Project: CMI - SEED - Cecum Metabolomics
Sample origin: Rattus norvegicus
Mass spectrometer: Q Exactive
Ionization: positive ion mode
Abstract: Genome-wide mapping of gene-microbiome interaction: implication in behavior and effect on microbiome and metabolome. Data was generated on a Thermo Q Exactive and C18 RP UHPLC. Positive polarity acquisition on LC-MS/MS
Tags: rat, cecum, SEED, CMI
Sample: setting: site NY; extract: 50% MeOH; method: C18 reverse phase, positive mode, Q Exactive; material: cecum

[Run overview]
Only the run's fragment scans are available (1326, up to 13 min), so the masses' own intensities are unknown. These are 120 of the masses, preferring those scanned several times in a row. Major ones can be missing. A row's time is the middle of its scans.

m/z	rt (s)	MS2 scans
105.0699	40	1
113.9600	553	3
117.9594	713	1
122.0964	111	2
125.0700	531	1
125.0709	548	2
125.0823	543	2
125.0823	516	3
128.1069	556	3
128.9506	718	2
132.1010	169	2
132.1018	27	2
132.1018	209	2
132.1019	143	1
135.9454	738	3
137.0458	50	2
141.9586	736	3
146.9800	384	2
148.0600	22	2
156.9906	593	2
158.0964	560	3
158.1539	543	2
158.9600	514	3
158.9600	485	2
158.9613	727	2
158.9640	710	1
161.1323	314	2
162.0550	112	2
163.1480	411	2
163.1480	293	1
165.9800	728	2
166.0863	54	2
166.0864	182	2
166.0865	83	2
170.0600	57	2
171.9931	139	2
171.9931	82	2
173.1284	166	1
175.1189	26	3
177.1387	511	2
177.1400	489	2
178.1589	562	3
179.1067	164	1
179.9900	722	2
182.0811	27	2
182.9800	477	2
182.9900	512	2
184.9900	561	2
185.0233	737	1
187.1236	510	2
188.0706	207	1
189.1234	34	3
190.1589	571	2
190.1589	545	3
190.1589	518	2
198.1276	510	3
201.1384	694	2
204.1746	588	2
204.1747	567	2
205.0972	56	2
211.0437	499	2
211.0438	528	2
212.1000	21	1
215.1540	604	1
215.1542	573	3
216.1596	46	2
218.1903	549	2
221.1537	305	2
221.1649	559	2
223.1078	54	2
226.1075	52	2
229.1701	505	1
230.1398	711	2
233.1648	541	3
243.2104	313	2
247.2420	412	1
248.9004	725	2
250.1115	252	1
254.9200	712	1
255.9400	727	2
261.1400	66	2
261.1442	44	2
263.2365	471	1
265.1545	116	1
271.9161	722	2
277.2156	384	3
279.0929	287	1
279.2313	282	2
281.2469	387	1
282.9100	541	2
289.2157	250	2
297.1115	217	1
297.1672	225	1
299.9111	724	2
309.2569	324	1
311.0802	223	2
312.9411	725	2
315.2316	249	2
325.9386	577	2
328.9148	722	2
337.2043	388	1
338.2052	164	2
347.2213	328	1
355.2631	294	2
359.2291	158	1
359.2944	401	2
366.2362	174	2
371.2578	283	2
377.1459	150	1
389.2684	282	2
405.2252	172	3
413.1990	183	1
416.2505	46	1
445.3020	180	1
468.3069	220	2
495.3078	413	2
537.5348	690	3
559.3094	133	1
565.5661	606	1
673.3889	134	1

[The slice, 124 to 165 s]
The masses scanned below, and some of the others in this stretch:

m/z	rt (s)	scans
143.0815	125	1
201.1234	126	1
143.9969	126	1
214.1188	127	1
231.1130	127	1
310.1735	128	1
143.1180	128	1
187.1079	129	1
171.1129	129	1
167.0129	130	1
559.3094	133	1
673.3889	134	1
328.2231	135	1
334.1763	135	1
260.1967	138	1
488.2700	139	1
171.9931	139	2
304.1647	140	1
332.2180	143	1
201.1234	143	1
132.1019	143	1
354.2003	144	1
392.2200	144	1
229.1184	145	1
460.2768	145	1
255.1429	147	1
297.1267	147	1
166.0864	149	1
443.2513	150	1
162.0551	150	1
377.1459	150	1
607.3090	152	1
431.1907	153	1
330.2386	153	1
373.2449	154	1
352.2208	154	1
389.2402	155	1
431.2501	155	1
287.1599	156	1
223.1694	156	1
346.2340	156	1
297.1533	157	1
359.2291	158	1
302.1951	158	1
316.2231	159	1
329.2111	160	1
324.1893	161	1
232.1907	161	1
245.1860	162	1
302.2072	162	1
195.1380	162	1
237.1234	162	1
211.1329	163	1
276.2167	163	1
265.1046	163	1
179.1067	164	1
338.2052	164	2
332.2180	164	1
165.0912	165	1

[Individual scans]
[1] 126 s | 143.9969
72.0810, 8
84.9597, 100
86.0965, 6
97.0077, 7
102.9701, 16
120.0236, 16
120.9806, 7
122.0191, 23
No annotation.

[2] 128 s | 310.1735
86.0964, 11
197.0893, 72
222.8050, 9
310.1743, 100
Ion formula probably C13H25N3NaO4+. Confidence 0.90.
Possible structures for C13H25N3O4 [M+Na]+ (probability): Ile-Val-Gly, CCC(C)C(N)C(=O)NC(C(=O)NCC(=O)O)C(C)C, p=0.09; CCNC(=O)CCC(NC(=O)C(N)C(C)CC)C(=O)O, p=0.07; CCC(NC(=O)C(N)C(C)CC)C(=O)NC(C)C(=O)O (in silico), p=0.03; none of these, p=0.81
Annotated peaks: 86.0964 C5H12N+; 197.0893 C7H14N2NaO3+ loss of C6H11NO; 310.1743 C13H25N3NaO4+ precursor

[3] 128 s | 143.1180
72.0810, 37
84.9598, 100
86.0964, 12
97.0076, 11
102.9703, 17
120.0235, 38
Ion formula probably C7H15N2O+. A better scan would help confirm this. Some main peaks are unassigned, so the spectrum may be mixed.

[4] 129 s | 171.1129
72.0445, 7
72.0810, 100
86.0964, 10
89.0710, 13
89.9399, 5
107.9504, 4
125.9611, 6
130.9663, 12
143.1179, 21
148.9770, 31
Ion C8H15N2O2+, likely [M+H]+ of C8H14N2O2; structure open. Confidence 0.71.
Possible structures for C8H14N2O2 [M+H]+ (probability): 2-methyl-5-propan-2-yl-2,5-dihydropyrazine-3,6-diol, CC1N=C(O)C(C(C)C)N=C1O, p=0.09; 3-(2-methylpropyl)piperazine-2,5-dione, CC(C)CC1NC(=O)CNC1=O, p=0.04; none of these, p=0.87
Annotated peaks: 72.0445 C3H6NO+ loss of C5H9NO; 72.0810 C4H10N+ loss of C4H5NO2; 86.0964 C5H12N+ loss of C3H3NO2; 89.0710 C3H9N2O+ loss of C5H6O; 143.1179 C7H15N2O+ loss of CO

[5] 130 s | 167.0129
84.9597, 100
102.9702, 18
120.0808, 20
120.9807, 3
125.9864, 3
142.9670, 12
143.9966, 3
Probably not a sample metabolite as such: calcium adduct ion, CaC5H7N2O2+. Confidence 0.86.

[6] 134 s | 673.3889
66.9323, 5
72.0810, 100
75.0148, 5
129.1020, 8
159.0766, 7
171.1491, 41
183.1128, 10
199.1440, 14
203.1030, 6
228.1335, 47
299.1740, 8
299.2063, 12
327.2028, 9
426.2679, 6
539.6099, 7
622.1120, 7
Fragments with one fitting formula: 171.1491 C9H19N2O+, 159.0766 C6H11N2O3+, 129.1020 C6H13N2O+, 72.0810 C4H10N+.

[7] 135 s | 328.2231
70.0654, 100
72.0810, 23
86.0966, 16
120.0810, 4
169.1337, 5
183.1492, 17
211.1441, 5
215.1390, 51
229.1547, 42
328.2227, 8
[M+H]+ of C16H29N3O4; a weak lead is Diprotin B, CC(C)CC(NC(=O)C1CCCN1C(=O)C(N)C(C)C)C(=O)O or something close to it. Confidence 0.52. Likely class: Carboxylic acids and derivatives.
Possible structures for C16H29N3O4 [M+H]+ (probability): Diprotin B, CC(C)CC(NC(=O)C1CCCN1C(=O)C(N)C(C)C)C(=O)O, p=0.30; CCC(C)C(NC(=O)C1CCCN1C(=O)C(N)C(C)C)C(=O)O, p=0.11; none of these, p=0.59
Annotated peaks: 70.0654 C4H8N+; 72.0810 C4H10N+; 86.0966 C5H12N+; 169.1337 C9H17N2O+ loss of C7H13NO3; 183.1492 C10H19N2O+ loss of C6H11NO3; 211.1441 C11H19N2O2+ loss of C5H11NO2; 215.1390 C10H19N2O3+ loss of C6H11NO; 229.1547 C11H21N2O3+ loss of C5H9NO; 328.2227 C16H30N3O4+ precursor

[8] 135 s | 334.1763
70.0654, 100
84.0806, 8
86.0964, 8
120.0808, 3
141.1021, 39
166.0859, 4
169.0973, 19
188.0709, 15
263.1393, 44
[M+H]+ of C17H23N3O4; probably Ala-Pro-Phe, CC(N)C(=O)N1CCCC1C(=O)NC(Cc1ccccc1)C(=O)O or a near isomer. Confidence 0.75. Likely class: Polypeptides.
Annotated peaks: 70.0654 C4H8N+; 84.0806 C5H10N+; 86.0964 C5H12N+; 141.1021 C7H13N2O+ loss of C10H11NO3; 169.0973 C8H13N2O2+ loss of C9H11NO2; 188.0709 C11H10NO2+ loss of C6H14N2O2; 263.1393 C14H19N2O3+ loss of C3H5NO

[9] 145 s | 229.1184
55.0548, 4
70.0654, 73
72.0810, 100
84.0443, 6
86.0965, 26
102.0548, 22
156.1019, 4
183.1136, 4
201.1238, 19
Ion formula probably C10H17N2O4+. Confidence 0.85. Likely class: Carboxylic acids and derivatives.
Annotated peaks: 55.0548 C4H7+ loss of C6H10N2O4; 70.0654 C4H8N+ loss of C6H9NO4; 72.0810 C4H10N+ loss of C6H7NO4; 84.0443 C4H6NO+ loss of C6H11NO3; 86.0965 C5H12N+ loss of C5H5NO4; 102.0548 C4H8NO2+ loss of C6H9NO2; 183.1136 C9H15N2O2+ loss of CH2O2; 201.1238 C9H17N2O3+ loss of CO

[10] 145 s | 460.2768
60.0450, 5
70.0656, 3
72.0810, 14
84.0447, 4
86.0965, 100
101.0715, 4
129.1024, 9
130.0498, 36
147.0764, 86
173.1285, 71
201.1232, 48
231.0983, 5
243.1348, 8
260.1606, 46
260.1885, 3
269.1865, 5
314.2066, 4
Ion C20H38N5O7+, likely [M+H]+ of C20H37N5O7; structure open. Confidence 0.99.
Annotated peaks: 60.0450 C2H6NO+; 72.0810 C4H10N+; 86.0965 C5H12N+; 101.0715 C4H9N2O+; 129.1024 C6H13N2O+; 130.0498 C5H8NO3+; 147.0764 C5H11N2O3+; 173.1285 C8H17N2O2+; 201.1232 C9H17N2O3+; 231.0983 C9H15N2O5+; 243.1348 C11H19N2O4+; 260.1606 C11H22N3O4+; 269.1865 C14H25N2O3+ loss of C6H13N3O4; 314.2066 C15H28N3O4+ loss of C5H10N2O3

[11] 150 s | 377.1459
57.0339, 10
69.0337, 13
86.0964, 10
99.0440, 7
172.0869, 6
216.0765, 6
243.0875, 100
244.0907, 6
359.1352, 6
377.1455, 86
Riboflavin, C17H20N4O6, [M+H]+, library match (level 2). SMILES C(O)(C(O)CO)C(O)Cn1c2nc(=O)nc(O)c-2nc2cc(C)c(C)cc21.
Annotated peaks: 57.0339 C3H5O+; 69.0337 C4H5O+; 99.0440 C5H7O2+; 172.0869 C10H10N3+; 216.0765 C11H10N3O2+ loss of C6H11NO4; 243.0875 C12H11N4O2+ (piece *n1c2nc(=O)nc(O)c-2nc2cc(C)c(C)cc21); 359.1352 C17H19N4O5+ loss of H2O; 377.1455 C17H21N4O6+ precursor

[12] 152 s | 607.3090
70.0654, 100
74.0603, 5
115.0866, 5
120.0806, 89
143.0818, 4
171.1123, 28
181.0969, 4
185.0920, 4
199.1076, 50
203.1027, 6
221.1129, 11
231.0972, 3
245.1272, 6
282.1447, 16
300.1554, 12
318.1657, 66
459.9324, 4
Ion C28H43N6O9+, likely [M+H]+ of C28H42N6O9; structure open. Confidence 0.93.
Possible structures for C28H42N6O9 [M+H]+ (probability): CC(N)C(=O)NC(C)C(=O)NC(Cc1ccccc1)C(=O)N1CCCC1C(=O)NC(C(=O)NC(C(=O)O)C(C)O)C(C)O (in silico), p=0.18; none of these, p=0.82
Annotated peaks: 70.0654 C4H8N+; 74.0603 C3H8NO+; 115.0866 C5H11N2O+; 120.0806 C8H10N+; 171.1123 C8H15N2O2+; 185.0920 C8H13N2O3+; 199.1076 C9H15N2O3+; 203.1027 C8H15N2O4+; 221.1129 C8H17N2O5+; 282.1447 C13H20N3O4+; 300.1554 C13H22N3O5+; 318.1657 C13H24N3O6+

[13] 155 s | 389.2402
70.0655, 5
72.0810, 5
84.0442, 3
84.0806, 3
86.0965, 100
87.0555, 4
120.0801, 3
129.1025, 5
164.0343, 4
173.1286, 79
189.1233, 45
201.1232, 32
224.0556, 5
Ion C17H33N4O6+, likely [M+H]+ of C17H32N4O6; structure open. Confidence 0.98. Likely class: Polypeptides.
Possible structures for C17H32N4O6 [M+H]+ (probability): CC(C)CC(NC(=O)C(N)CO)C(=O)NC(CC(C)C)C(=O)NCC(=O)O (in silico), p=0.12; CCC(C)C(NC(=O)C(N)CO)C(=O)NC(CC(C)C)C(=O)NCC(=O)O (in silico), p=0.03; none of these, p=0.85
Annotated peaks: 70.0655 C4H8N+; 72.0810 C4H10N+; 86.0965 C5H12N+; 129.1025 C6H13N2O+; 164.0343 C8H6NO3+; 173.1286 C8H17N2O2+; 189.1233 C8H17N2O3+; 201.1232 C9H17N2O3+ loss of C8H16N2O3

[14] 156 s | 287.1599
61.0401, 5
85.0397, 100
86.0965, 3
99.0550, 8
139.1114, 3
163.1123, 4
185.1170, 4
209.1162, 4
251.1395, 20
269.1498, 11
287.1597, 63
Ion C13H23N2O5+, likely [M+H]+ of C13H22N2O5; structure open. Confidence 0.83.
Possible structures for C13H22N2O5 [M+H]+ (probability): O=C(O)CCCCCCCC(C(=O)O)C1CNC(=O)N1 (in silico), p=0.13; none of these, p=0.87
Annotated peaks: 85.0397 C3H5N2O+; 99.0550 C4H7N2O+ loss of C9H16O4; 185.1170 C10H17O3+ loss of C3H6N2O2; 209.1162 C12H17O3+ loss of CH6N2O2; 251.1395 C13H19N2O3+ loss of 2 H2O; 269.1498 C13H21N2O4+ loss of H2O; 287.1597 C13H23N2O5+ precursor

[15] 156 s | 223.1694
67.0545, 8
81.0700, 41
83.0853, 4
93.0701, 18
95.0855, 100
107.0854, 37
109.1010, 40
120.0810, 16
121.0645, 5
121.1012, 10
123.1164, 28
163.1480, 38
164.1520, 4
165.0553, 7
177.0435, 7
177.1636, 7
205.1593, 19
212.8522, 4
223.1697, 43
Formula only (level 4): ion C14H23O2+; adduct uncertain.
Annotated peaks: 67.0545 C5H7+ loss of C9H16O2; 81.0700 C6H9+ loss of C8H14O2; 83.0853 C6H11+ loss of C8H12O2; 93.0701 C7H9+ loss of C7H14O2; 95.0855 C7H11+ loss of C7H12O2; 107.0854 C8H11+ loss of C6H12O2; 109.1010 C8H13+ loss of C6H10O2; 121.0645 C8H9O+ loss of C6H14O; 121.1012 C9H13+ loss of C5H10O2; 123.1164 C9H15+ loss of C5H8O2; 163.1480 C12H19+ loss of C2H4O2; 177.1636 C13H21+ loss of CH2O2; 205.1593 C14H21O+ loss of H2O; 223.1697 C14H23O2+ precursor

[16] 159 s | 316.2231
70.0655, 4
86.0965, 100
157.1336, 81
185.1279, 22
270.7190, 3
Ion C15H30N3O4+, likely [M+H]+ of C15H29N3O4; structure open. Confidence 0.99.
Possible structures for C15H29N3O4 [M+H]+ (probability): Ala-Ile-Ile, CCC(C)C(NC(=O)C(NC(=O)C(C)N)C(C)CC)C(=O)O, p=0.08; Ala-Ile-Leu, CCC(C)C(NC(=O)C(C)N)C(=O)NC(CC(C)C)C(=O)O, p=0.06; Ala-Leu-Ile, CCC(C)C(NC(=O)C(CC(C)C)NC(=O)C(C)N)C(=O)O, p=0.05; Ala-Leu-Leu, CC(C)CC(NC(=O)C(CC(C)C)NC(=O)C(C)N)C(=O)O, p=0.03; none of these, p=0.78
Annotated peaks: 86.0965 C5H12N+; 157.1336 C8H17N2O+ loss of C7H13NO3; 185.1279 C9H17N2O2+ loss of C6H13NO2

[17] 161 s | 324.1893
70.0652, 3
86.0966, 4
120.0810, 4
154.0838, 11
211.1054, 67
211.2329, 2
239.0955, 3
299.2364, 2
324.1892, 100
Ion C14H27N3NaO4+, likely [M+Na]+ of C14H27N3O4; structure open. Confidence 0.94.
Annotated peaks: 70.0652 C4H8N+; 86.0966 C5H12N+; 120.0810 C8H10N+; 154.0838 C6H13NNaO2+ loss of C8H14N2O2; 211.1054 C8H16N2NaO3+ loss of C6H11NO; 324.1892 C14H27N3NaO4+ precursor

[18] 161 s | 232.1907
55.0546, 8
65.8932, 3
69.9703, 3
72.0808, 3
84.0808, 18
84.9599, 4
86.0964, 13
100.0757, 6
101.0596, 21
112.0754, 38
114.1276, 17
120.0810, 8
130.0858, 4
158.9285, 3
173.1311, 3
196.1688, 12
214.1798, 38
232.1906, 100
Ion C12H26NO3+, likely [M+H]+ of C12H25NO3; structure open. Confidence 0.98.
Annotated peaks: 55.0546 C4H7+ loss of C8H19NO3; 72.0808 C4H10N+ loss of C8H16O3; 84.0808 C5H10N+ loss of C7H16O3; 86.0964 C5H12N+ loss of C7H14O3; 100.0757 C5H10NO+ loss of C7H16O2; 101.0596 C5H9O2+ loss of C7H17NO; 112.0754 C6H10NO+; 114.1276 C7H16N+ loss of C5H10O3; 120.0810 C8H10N+; 130.0858 C6H12NO2+ loss of C6H14O; 196.1688 C12H22NO+ loss of 2 H2O; 214.1798 C12H24NO2+ loss of H2O; 232.1906 C12H26NO3+ precursor

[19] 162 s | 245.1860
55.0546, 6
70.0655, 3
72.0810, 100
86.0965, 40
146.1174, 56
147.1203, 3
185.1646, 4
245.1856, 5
Ion C12H25N2O3+, likely [M+H]+ of C12H24N2O3; structure open. Confidence 1.00. Likely class: Carboxylic acids and derivatives.
Annotated peaks: 55.0546 C4H7+ loss of C8H18N2O3; 72.0810 C4H10N+ loss of C8H15NO3; 86.0965 C5H12N+ loss of C7H13NO3; 146.1174 C7H16NO2+ loss of C5H9NO; 245.1856 C12H25N2O3+ precursor

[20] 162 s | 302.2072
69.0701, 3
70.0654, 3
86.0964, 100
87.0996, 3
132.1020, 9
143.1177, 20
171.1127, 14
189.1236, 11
Elutes with scan 17, and together they fit one molecule, C14H27N3O4, as [M+Na]+ there and [M+H]+ here. The ion is then C14H28N3O4+.
Annotated peaks: 86.0964 C5H12N+; 132.1020 C6H14NO2+ loss of C8H14N2O2; 143.1177 C7H15N2O+ loss of C7H13NO3; 171.1127 C8H15N2O2+ loss of C6H13NO2; 189.1236 C8H17N2O3+ loss of C6H11NO

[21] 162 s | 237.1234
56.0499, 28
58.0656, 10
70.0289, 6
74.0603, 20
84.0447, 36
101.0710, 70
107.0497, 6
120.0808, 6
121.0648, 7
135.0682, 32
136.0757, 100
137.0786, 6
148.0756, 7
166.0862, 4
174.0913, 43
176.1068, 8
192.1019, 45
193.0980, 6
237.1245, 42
The ion is best explained as C12H17N2O3+.
Annotated peaks: 56.0499 C3H6N+ loss of C9H11NO3; 58.0656 C3H8N+ loss of C9H9NO3; 70.0289 C3H4NO+ loss of C9H13NO2; 74.0603 C3H8NO+ loss of C9H9NO2; 84.0447 C4H6NO+ loss of C8H11NO2; 101.0710 C4H9N2O+ loss of C8H8O2; 107.0497 C7H7O+ loss of C5H10N2O2; 120.0808 C8H10N+ loss of C4H7NO3; 121.0648 C8H9O+ loss of C4H8N2O2; 135.0682 C8H9NO+•; 136.0757 C8H10NO+ loss of C4H7NO2; 148.0756 C9H10NO+ loss of C3H7NO2; 166.0862 C9H12NO2+ loss of C3H5NO; 174.0913 C11H12NO+ loss of CH5NO2; 176.1068 C11H14NO+ loss of CH3NO2; 192.1019 C11H14NO2+ loss of CH3NO; 193.0980 C10H13N2O2+ loss of C2H4O; 237.1245 C12H17N2O3+ precursor

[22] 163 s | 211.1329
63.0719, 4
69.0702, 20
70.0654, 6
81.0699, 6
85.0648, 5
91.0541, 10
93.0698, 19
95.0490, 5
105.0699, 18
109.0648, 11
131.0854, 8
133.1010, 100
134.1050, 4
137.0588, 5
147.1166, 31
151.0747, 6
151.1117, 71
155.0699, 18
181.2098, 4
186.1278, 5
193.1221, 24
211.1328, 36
Neutral formula C12H18O3 ([M+H]+); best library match Jasmonic acid, SMILES C1(CC(=O)O)CCC(=O)C1CC=CCC. Belongs to Fatty Acyls.
Annotated peaks: 69.0702 C5H9+ (piece *CC=CCC); 81.0699 C6H9+ loss of C6H10O3; 91.0541 C7H7+ loss of C5H12O3; 93.0698 C7H9+ loss of C5H10O3; 105.0699 C8H9+ loss of C4H10O3; 109.0648 C7H9O+ loss of C5H10O2; 133.1010 C10H13+ loss of C2H6O3; 137.0588 C8H9O2+ loss of C4H10O; 147.1166 C11H15+ loss of CH2O2 + H2O; 151.1117 C10H15O+ (piece *C1CCC(=O)C1CC=CCC); 155.0699 C8H11O3+ (piece *CC1C(=O)CCC1CC(=O)O); 193.1221 C12H17O2+ loss of H2O; 211.1328 C12H19O3+ precursor

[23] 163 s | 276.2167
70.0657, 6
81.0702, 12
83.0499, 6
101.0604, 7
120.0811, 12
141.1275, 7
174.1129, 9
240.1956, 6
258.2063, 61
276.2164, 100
Ion C14H30NO4+, likely [M+H]+ of C14H29NO4; structure open. Confidence 0.81.
Annotated peaks: 70.0657 C4H8N+; 81.0702 C6H9+; 83.0499 C5H7O+; 101.0604 C5H9O2+ loss of C9H21NO2; 120.0811 C8H10N+; 141.1275 C9H17O+ loss of C5H13NO3; 174.1129 C8H16NO3+ loss of C6H14O; 240.1956 C14H26NO2+ loss of 2 H2O; 258.2063 C14H28NO3+ loss of H2O; 276.2164 C14H30NO4+ precursor

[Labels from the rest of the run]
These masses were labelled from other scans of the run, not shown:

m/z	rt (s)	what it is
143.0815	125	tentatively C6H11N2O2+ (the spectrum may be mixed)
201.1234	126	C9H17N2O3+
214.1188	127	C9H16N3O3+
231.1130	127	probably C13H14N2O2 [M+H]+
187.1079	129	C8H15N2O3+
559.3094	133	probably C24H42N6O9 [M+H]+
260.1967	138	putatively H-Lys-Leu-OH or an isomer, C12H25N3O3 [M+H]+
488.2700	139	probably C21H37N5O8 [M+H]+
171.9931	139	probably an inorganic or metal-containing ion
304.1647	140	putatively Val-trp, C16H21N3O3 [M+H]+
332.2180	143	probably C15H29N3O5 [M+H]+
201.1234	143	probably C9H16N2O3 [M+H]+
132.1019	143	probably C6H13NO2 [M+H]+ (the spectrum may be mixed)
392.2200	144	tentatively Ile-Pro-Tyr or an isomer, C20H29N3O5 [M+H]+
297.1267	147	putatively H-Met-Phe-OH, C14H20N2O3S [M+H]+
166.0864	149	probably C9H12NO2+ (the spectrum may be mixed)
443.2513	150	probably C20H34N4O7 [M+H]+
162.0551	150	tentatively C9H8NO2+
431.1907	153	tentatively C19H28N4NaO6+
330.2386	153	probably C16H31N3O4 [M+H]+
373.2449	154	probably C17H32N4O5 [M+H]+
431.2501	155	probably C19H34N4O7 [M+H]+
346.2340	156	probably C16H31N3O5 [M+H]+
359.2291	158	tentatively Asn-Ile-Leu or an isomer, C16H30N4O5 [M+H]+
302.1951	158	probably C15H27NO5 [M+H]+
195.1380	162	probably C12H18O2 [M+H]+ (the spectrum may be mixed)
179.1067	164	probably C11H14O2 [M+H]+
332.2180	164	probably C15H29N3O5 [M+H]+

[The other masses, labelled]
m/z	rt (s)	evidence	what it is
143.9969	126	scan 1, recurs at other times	unlabelled (perhaps background, or a peak's tail)
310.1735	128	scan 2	tentatively C13H25N3NaO4+
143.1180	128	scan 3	tentatively C7H15N2O+ (the spectrum may be mixed)
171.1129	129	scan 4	probably C8H14N2O2 [M+H]+
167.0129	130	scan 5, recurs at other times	probably a calcium adduct ion (perhaps background, or a peak's tail)
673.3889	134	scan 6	unlabelled
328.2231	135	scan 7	tentatively Diprotin B or an isomer, C16H29N3O4 [M+H]+
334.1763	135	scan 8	likely Ala-Pro-Phe or an isomer, C17H23N3O4 [M+H]+
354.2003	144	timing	probably [M+Na]+ of the molecule that gives 332.2180 (C15H29N3O5)
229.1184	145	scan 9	tentatively C10H17N2O4+
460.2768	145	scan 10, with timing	probably [M+NH4]+ of the molecule that gives 443.2513 (C20H34N4O7)
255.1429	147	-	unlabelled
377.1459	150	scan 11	putatively Riboflavin, C17H20N4O6 [M+H]+
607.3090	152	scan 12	probably C28H42N6O9 [M+H]+
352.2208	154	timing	probably [M+Na]+ of the molecule that gives 330.2386 (C16H31N3O4)
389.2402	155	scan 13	probably C17H32N4O6 [M+H]+
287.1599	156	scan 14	probably C13H22N2O5 [M+H]+
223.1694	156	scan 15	C14H23O2+
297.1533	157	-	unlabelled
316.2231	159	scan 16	probably C15H29N3O4 [M+H]+
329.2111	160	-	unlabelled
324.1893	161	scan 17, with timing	probably [M+Na]+ of the molecule that gives 302.2072 (C14H27N3O4)
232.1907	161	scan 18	probably C12H25NO3 [M+H]+
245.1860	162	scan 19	probably C12H24N2O3 [M+H]+
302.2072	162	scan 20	probably C14H27N3O4 [M+H]+
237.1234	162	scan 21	C12H17N2O3+
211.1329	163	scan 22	putatively Jasmonic acid, C12H18O3 [M+H]+
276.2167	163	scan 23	probably C14H29NO4 [M+H]+
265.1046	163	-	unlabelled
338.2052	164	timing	probably [M+Na]+ of the molecule that gives 316.2231 (C15H29N3O4)
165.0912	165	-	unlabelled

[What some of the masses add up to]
- At 143 s, 2 masses probably come from one molecule, C15H29N3O5: 332.2180 [M+H]+ and 354.2003 [M+Na]+.
- At 150 s, 2 masses probably come from one molecule, C20H34N4O7: 443.2513 [M+H]+ and 460.2768 [M+NH4]+.
- At 153 s, 2 masses probably come from one molecule, C16H31N3O4: 330.2386 [M+H]+ and 352.2208 [M+Na]+.
- At 159 s, 2 masses probably come from one molecule, C15H29N3O4: 316.2231 [M+H]+ and 338.2052 [M+Na]+.
- At 162 s, 2 masses probably come from one molecule, C14H27N3O4: 302.2072 [M+H]+ and 324.1893 [M+Na]+.